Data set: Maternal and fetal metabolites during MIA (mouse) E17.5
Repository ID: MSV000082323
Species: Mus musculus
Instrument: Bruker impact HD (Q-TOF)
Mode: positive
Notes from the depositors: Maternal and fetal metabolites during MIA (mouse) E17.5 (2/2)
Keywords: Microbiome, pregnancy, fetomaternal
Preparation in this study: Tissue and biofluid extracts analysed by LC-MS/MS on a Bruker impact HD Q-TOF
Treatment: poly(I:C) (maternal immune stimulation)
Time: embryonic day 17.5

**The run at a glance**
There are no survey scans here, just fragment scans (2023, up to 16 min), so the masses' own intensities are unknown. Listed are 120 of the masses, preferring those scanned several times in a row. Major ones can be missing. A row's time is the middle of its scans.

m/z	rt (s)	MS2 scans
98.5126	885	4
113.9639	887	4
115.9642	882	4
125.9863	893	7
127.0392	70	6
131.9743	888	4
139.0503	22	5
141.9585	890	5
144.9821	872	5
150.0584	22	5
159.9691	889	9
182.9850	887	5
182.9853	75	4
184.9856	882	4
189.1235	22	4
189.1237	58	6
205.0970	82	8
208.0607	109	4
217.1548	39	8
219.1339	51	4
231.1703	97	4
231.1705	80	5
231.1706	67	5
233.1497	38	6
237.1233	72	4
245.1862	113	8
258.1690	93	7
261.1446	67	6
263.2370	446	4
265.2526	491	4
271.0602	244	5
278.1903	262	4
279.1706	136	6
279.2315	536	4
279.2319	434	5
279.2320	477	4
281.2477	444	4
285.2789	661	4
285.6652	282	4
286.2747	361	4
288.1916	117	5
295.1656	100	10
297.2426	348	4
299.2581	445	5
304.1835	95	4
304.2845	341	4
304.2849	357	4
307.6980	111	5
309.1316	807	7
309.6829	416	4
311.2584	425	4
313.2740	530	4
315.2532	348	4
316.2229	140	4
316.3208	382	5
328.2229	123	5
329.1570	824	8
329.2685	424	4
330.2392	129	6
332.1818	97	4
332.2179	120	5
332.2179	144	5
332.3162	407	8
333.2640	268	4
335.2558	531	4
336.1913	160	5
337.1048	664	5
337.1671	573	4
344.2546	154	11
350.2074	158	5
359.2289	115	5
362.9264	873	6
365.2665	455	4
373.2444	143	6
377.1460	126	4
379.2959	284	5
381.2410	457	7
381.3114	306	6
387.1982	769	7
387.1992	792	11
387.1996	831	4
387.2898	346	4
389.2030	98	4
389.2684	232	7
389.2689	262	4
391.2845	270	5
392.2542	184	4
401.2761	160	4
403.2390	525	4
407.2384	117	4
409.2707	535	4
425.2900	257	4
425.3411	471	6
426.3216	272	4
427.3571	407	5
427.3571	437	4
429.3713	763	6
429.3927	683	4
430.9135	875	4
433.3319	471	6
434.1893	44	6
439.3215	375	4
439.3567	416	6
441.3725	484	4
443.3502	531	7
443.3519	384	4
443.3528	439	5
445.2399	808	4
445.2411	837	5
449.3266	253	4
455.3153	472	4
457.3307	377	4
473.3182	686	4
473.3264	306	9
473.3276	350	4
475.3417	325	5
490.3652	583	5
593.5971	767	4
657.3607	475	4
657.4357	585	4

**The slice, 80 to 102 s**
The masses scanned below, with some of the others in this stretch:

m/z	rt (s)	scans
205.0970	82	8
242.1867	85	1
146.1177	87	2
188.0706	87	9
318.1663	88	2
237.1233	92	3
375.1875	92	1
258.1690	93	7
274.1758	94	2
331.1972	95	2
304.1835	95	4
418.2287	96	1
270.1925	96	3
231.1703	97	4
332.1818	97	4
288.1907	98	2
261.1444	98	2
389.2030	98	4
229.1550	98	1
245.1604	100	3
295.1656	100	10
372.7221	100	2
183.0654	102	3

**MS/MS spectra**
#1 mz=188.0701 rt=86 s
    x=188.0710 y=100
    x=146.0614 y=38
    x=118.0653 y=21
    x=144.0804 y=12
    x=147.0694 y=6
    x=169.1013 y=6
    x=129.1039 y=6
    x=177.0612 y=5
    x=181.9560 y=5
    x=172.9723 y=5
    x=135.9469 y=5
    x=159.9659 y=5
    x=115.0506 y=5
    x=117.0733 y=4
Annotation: Ion formula C11H10NO2+; adduct and structure open.
Peaks: 118.0653 C8H8N+ (loss of C3H2O2); 144.0804 C10H10N+ (loss of CO2); 146.0614 C9H8NO+ (loss of C2H2O); 188.0710 C11H10NO2+ (precursor)

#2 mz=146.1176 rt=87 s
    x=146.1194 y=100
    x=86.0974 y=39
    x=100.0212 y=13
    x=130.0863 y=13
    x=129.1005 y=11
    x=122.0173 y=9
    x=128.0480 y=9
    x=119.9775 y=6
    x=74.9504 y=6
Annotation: Mass differences fit C2H4O2 to 86.0974. Small ions: 86.0974 C5H12N+.

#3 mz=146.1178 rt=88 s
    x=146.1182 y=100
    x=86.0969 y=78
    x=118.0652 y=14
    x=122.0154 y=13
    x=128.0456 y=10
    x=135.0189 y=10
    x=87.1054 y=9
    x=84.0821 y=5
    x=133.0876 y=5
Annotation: Ion formula C7H16NO2+; adduct and structure open.
Peaks: 84.0821 C5H10N+ (loss of C2H6O2); 86.0969 C5H12N+ (loss of C2H4O2); 146.1182 C7H16NO2+ (precursor)

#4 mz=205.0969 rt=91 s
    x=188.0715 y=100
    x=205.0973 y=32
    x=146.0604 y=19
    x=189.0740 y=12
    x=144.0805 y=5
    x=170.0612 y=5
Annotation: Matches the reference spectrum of Tryptophan. Formula C11H12N2O2, ion [M+H]+, structure [nH]1cc(CC(N)C(=O)O)c2ccccc12. The isomer O=C(O)CNCc1c[nH]c2ccccc12 fits about as well.
Peaks: 144.0805 C10H10N+ (loss of CH3NO2); 146.0604 C9H8NO+ (loss of C2H5NO); 170.0612 C11H8NO+ (loss of H2O + NH3); 188.0715 C11H10NO2+ (loss of NH3); 205.0973 C11H13N2O2+ (precursor)

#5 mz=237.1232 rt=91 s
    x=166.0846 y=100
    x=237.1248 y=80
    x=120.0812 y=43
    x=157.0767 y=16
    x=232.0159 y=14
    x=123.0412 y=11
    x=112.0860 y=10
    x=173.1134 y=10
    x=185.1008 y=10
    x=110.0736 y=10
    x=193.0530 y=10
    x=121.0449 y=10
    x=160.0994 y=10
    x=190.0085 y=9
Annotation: Best ion formula, uncertain: C12H17N2O3+.

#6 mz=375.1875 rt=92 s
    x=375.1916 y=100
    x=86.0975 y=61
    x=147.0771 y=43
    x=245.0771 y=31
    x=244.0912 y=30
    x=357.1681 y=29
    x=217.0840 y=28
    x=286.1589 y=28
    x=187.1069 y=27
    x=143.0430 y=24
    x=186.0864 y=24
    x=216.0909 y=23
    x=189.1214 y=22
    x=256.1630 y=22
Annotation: Small ions: 86.0975 C5H12N+.

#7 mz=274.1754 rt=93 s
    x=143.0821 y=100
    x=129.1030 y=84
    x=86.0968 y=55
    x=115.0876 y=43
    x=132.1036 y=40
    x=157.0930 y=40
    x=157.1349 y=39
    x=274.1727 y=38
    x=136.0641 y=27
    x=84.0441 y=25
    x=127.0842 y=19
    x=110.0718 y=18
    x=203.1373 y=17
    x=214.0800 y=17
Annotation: C12H24N3O4+; most likely C12H23N3O4 as [M+H]+. No structure assigned. A better scan would help confirm this.
Structure candidates for C12H23N3O4 [M+H]+, most likely first: Ala-Ala-Leu, CC(C)CC(NC(=O)C(C)NC(=O)C(C)N)C(=O)O 0.15; Ala-Ala-Ile, CCC(C)C(NC(=O)C(C)NC(=O)C(C)N)C(=O)O 0.06; Leu-Ala-Ala, CC(C)CC(N)C(=O)NC(C)C(=O)NC(C)C(=O)O 0.03; Ala-Ile-Ala, CCC(C)C(NC(=O)C(C)N)C(=O)NC(C)C(=O)O 0.03; none of these 0.73
Peaks: 84.0441 C4H6NO+; 86.0968 C5H12N+; 110.0718 C5H8N3+; 115.0876 C5H11N2O+; 129.1030 C6H13N2O+; 143.0821 C6H11N2O2+; 157.1349 C8H17N2O+

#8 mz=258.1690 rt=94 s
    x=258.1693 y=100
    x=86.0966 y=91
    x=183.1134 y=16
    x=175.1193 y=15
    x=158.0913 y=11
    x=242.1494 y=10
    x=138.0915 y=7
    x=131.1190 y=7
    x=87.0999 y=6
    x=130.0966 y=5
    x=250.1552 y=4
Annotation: Best ion formula, uncertain: C13H24NO4+. The call may need more than this one scan.
Structure candidates for C13H23NO4 [M+H]+, most likely first: 4-oxo-4-(2,2,6,6-tetramethylpiperidin-4-yl)oxybutanoic acid, CC1(C)CC(OC(=O)CCC(=O)O)CC(C)(C)N1 0.22; none of these 0.78
Peaks: 86.0966 C5H12N+; 138.0915 C8H12NO+; 258.1693 C13H24NO4+ (precursor)

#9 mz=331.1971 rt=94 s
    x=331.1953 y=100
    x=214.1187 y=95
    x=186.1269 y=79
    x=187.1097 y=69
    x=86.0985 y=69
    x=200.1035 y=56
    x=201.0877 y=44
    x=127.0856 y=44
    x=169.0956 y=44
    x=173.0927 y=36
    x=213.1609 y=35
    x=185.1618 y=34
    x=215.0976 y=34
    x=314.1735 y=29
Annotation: Best ion formula, uncertain: C14H27N4O5+.
Structure candidates for C14H26N4O5 [M+H]+, most likely first: Gln-Ala-Leu, CC(C)CC(NC(=O)C(C)NC(=O)C(N)CCC(N)=O)C(=O)O 0.07; Ala-Gln-Ile, CCC(C)C(NC(=O)C(CCC(N)=O)NC(=O)C(C)N)C(=O)O 0.04; Gln-Ala-Ile, CCC(C)C(NC(=O)C(C)NC(=O)C(N)CCC(N)=O)C(=O)O 0.03; none of these 0.86
Peaks: 127.0856 C6H11N2O+; 173.0927 C7H13N2O3+; 186.1269 C13H16N+; 200.1035 C8H14N3O3+; 201.0877 C8H13N2O4+; 213.1609 C11H21N2O2+; 214.1187 C9H16N3O3+; 314.1735 C14H24N3O5+ (loss of NH3); 331.1953 C14H27N4O5+ (precursor)

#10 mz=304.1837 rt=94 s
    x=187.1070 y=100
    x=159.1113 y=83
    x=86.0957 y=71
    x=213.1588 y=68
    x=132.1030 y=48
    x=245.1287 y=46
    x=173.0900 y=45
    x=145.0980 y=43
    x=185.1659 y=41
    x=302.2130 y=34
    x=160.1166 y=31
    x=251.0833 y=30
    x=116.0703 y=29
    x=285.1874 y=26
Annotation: Small ions: 132.1030 C6H14NO2+, 86.0957 C5H12N+.

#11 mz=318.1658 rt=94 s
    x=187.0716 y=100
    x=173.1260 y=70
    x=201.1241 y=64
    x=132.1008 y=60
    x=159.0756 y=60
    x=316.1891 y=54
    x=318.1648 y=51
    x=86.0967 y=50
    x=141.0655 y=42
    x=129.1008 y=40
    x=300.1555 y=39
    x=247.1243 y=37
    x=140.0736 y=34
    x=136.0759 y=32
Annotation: Best ion formula, uncertain: C13H24N3O6+.
Structure candidates for C13H23N3O6 [M+H]+, most likely first: Ala-Asp-Ile, CCC(C)C(NC(=O)C(CC(=O)O)NC(=O)C(C)N)C(=O)O 0.07; Ala-Asp-Leu, CC(C)CC(NC(=O)C(CC(=O)O)NC(=O)C(C)N)C(=O)O 0.05; Gly-Glu-Ile, CCC(C)C(NC(=O)C(CCC(=O)O)NC(=O)CN)C(=O)O 0.04; none of these 0.84
Peaks: 86.0967 C5H12N+; 132.1008 C6H14NO2+; 136.0759 C8H10NO+; 141.0655 C6H9N2O2+; 159.0756 C6H11N2O3+; 187.0716 C7H11N2O4+; 201.1241 C9H17N2O3+; 300.1555 C13H22N3O5+ (loss of H2O); 318.1648 C13H24N3O6+ (precursor)

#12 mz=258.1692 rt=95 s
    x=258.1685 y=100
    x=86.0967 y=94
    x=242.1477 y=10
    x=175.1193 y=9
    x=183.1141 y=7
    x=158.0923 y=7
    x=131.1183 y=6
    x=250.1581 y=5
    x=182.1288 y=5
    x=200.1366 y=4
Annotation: Best ion formula, uncertain: C13H24NO4+. The call may need more than this one scan.

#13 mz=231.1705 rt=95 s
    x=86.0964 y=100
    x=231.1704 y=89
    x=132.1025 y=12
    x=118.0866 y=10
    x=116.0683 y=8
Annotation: C11H23N2O3+; most likely C11H22N2O3 as [M+H]+. No structure assigned. A better scan would help confirm this.
Peaks: 86.0964 C5H12N+; 118.0866 C5H12NO2+; 132.1025 C6H14NO2+ (loss of C5H9NO); 231.1704 C11H23N2O3+ (precursor)

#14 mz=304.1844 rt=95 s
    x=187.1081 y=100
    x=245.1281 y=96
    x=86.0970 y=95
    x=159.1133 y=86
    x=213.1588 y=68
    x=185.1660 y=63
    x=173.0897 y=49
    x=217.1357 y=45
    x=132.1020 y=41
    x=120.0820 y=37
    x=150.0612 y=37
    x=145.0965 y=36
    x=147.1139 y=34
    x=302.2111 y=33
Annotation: Small ions: 145.0965 C6H13N2O2+, 120.0820 C8H10N+, 86.0970 C5H12N+. Ranked ion formulas (unconfirmed): C13H26N3O5+, score 0.48.

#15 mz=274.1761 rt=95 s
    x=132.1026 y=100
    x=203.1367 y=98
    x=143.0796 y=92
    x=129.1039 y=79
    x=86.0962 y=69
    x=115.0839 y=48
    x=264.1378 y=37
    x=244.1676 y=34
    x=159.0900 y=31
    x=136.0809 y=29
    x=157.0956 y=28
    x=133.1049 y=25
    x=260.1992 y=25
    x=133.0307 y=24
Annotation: Small ions: 86.0962 C5H12N+.

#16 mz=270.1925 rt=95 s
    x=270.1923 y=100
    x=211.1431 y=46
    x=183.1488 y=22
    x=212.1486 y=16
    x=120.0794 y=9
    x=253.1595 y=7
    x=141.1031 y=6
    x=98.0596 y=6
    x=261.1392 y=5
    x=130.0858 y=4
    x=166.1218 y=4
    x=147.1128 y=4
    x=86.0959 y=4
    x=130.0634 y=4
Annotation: Best ion formula, uncertain: C12H24N5O2+.
Structure candidates for C12H23N5O2 [M+H]+, most likely first: cyclo(L-Leu-Arg), CC(C)CC1NC(=O)C(CCCNC(=N)N)NC1=O 0.38; CCC(C)C1NC(=O)C(CCCNC(=N)N)NC1=O (in silico) 0.03; none of these 0.59
Peaks: 86.0959 C5H12N+; 98.0596 C5H8NO+; 130.0858 C6H12NO2+; 141.1031 C7H13N2O+; 147.1128 C6H15N2O2+; 166.1218 C10H16NO+; 183.1488 C10H19N2O+ (loss of C2H5N3O); 270.1923 C12H24N5O2+ (precursor)

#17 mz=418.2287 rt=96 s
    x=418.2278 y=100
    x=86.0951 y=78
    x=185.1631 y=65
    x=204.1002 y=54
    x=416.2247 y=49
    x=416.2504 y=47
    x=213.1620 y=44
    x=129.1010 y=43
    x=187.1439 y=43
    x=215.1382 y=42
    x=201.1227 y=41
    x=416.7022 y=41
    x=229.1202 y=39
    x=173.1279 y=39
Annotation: C17H32N5O7+; most likely C17H31N5O7 as [M+H]+. No structure assigned. A better scan would help confirm this.
Structure candidates for C17H31N5O7 [M+H]+, most likely first: CC(C)CC(NC(=O)C(N)C(C)O)C(=O)NC(CC(N)=O)C(=O)NC(C)C(=O)O (in silico) 0.08; CCC(C)C(NC(=O)C(N)C(C)O)C(=O)NC(CC(N)=O)C(=O)NC(C)C(=O)O (in silico) 0.03; none of these 0.89
Peaks: 173.1279 C8H17N2O2+; 187.1439 C9H19N2O2+; 201.1227 C9H17N2O3+; 215.1382 C10H19N2O3+; 229.1202 C10H17N2O4+; 418.2278 C17H32N5O7+ (precursor)

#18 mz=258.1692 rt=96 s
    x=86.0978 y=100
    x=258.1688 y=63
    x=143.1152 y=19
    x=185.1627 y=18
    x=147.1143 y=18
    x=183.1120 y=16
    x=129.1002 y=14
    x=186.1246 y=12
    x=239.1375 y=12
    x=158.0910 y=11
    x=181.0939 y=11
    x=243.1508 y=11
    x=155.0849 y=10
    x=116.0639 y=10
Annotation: Small ions: 86.0978 C5H12N+.

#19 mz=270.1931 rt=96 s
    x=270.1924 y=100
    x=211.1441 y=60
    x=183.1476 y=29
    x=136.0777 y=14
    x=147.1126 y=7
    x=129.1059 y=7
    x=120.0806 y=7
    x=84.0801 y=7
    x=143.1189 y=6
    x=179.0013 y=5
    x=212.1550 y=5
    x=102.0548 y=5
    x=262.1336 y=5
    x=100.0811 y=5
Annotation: Best ion formula, uncertain: C12H24N5O2+.
Structure candidates for C12H23N5O2 [M+H]+, most likely first: cyclo(L-Leu-Arg), CC(C)CC1NC(=O)C(CCCNC(=N)N)NC1=O 0.29; none of these 0.71
Peaks: 84.0801 C5H10N+; 102.0548 C4H8NO2+; 120.0806 C8H10N+; 143.1189 C7H15N2O+; 147.1126 C6H15N2O2+; 211.1441 C11H19N2O2+ (loss of CH5N3); 270.1924 C12H24N5O2+ (precursor)

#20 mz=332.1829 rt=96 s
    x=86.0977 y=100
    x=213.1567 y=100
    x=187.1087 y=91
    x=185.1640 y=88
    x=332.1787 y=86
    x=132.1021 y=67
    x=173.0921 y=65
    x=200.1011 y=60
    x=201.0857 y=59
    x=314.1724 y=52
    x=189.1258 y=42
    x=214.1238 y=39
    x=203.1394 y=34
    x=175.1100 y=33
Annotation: Mass differences fit H2O to 314.1724, C5H7NO3 to 203.1394. Small ions: 86.0977 C5H12N+.

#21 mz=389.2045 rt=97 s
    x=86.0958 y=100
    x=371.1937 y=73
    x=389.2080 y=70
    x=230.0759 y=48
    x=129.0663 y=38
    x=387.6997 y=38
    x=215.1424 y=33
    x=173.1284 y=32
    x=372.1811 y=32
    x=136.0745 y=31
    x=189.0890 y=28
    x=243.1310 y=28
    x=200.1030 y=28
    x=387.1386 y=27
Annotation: Mass differences fit H2O to 371.1937. Small ions: 86.0958 C5H12N+.

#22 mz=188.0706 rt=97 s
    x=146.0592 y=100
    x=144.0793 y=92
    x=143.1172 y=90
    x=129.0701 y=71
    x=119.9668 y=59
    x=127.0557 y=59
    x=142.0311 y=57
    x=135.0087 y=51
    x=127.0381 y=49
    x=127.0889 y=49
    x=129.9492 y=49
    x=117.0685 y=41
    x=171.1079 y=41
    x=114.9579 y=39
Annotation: Comes out with scan 4, and together they fit one molecule, C11H12N2O2, as [M+H]+ there and [M+H-NH3]+ here. So this ion is probably C11H10NO2+.

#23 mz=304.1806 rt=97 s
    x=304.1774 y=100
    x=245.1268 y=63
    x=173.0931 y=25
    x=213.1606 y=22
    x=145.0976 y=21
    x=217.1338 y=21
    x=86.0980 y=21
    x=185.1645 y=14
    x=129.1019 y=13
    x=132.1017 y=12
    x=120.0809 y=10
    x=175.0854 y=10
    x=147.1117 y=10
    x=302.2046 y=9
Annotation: Small ions: 147.1117 C6H15N2O2+, 120.0809 C8H10N+.

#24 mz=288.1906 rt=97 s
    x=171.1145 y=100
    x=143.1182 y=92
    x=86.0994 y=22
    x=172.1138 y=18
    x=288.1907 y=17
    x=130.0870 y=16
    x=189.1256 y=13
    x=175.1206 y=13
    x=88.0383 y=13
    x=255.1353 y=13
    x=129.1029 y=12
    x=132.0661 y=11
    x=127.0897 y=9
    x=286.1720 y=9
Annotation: Best ion formula, uncertain: C13H26N3O4+. A better scan would help confirm this.
Structure candidates for C13H25N3O4 [M+H]+, most likely first: Leu-Gly-Val, CC(C)CC(N)C(=O)NCC(=O)NC(C(=O)O)C(C)C 0.15; Ile-Gly-Val, CCC(C)C(N)C(=O)NCC(=O)NC(C(=O)O)C(C)C 0.09; none of these 0.76
Peaks: 88.0383 C3H6NO2+; 129.1029 C6H13N2O+; 130.0870 C6H12NO2+; 132.0661 C5H10NO3+; 143.1182 C7H15N2O+; 288.1907 C13H26N3O4+ (precursor)

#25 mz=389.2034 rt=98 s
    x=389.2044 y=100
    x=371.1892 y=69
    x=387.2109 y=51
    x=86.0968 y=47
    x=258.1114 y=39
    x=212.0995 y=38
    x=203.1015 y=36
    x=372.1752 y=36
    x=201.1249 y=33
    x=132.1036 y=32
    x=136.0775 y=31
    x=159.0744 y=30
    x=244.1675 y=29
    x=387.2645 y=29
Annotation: Best ion formula, uncertain: C16H29N4O7+. A better scan would help confirm this.
Peaks: 86.0968 C5H12N+; 201.1249 C9H17N2O3+; 203.1015 C8H15N2O4+; 372.1752 C16H26N3O7+ (loss of NH3); 389.2044 C16H29N4O7+ (precursor)

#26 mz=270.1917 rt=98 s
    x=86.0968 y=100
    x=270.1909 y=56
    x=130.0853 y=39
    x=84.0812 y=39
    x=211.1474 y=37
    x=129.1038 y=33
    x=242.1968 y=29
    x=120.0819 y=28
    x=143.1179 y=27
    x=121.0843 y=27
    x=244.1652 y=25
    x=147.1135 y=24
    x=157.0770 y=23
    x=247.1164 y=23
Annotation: Mass differences fit CO to 242.1968.

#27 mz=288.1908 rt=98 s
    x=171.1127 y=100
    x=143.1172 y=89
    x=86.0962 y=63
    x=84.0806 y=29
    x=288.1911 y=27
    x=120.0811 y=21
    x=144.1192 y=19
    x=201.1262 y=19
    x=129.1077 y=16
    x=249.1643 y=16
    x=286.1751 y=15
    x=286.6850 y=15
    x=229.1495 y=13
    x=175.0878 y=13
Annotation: Best ion formula, uncertain: C13H26N3O4+. A better scan would help confirm this.
Structure candidates for C13H25N3O4 [M+H]+, most likely first: Gly-Ile-Val, CCC(C)C(NC(=O)CN)C(=O)NC(C(=O)O)C(C)C 0.11; Gly-Leu-Val, CC(C)CC(NC(=O)CN)C(=O)NC(C(=O)O)C(C)C 0.06; none of these 0.83
Peaks: 84.0806 C5H10N+; 86.0962 C5H12N+; 120.0811 C8H10N+; 143.1172 C7H15N2O+; 171.1127 C8H15N2O2+; 175.0878 C10H11N2O+; 288.1911 C13H26N3O4+ (precursor)

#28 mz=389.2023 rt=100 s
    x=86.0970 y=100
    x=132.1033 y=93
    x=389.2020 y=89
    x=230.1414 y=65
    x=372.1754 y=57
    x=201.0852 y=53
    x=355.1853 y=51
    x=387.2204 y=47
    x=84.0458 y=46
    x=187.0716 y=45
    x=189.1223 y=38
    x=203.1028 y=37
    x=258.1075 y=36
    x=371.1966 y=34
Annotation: Best ion formula, uncertain: C16H29N4O7+.
Peaks: 84.0458 C4H6NO+; 86.0970 C5H12N+; 132.1033 C6H14NO2+; 187.0716 C7H11N2O4+; 189.1223 C8H17N2O3+; 203.1028 C8H15N2O4+; 258.1075 C10H16N3O5+; 372.1754 C16H26N3O7+ (loss of NH3); 389.2020 C16H29N4O7+ (precursor)

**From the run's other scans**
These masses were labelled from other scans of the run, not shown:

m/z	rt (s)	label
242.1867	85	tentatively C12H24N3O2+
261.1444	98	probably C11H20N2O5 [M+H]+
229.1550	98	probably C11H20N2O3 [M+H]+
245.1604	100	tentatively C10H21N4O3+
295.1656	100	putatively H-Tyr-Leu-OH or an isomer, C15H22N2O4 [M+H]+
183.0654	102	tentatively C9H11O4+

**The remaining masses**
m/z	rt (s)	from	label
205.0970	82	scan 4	putatively Tryptophan or an isomer, C11H12N2O2 [M+H]+
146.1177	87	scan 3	C7H16NO2+
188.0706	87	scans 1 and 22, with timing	probably [M+H-NH3]+ of the molecule that gives 205.0970 (putatively Tryptophan or an isomer)
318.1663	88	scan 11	tentatively C13H24N3O6+
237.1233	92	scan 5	tentatively C12H17N2O3+
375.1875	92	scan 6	unlabelled
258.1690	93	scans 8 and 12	tentatively C13H24NO4+
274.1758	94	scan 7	probably C12H23N3O4 [M+H]+
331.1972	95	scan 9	tentatively C14H27N4O5+
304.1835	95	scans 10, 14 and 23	unlabelled
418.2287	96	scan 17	probably C17H31N5O7 [M+H]+
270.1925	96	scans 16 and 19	tentatively C12H24N5O2+
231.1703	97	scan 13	probably C11H22N2O3 [M+H]+
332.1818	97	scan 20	unlabelled
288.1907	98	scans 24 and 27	tentatively C13H26N3O4+
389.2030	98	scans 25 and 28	tentatively C16H29N4O7+
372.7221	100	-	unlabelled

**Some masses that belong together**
- At 82 s, 2 masses probably come from one molecule, putatively Tryptophan or an isomer (C11H12N2O2): 205.0970 [M+H]+ and 188.0706 [M+H-NH3]+.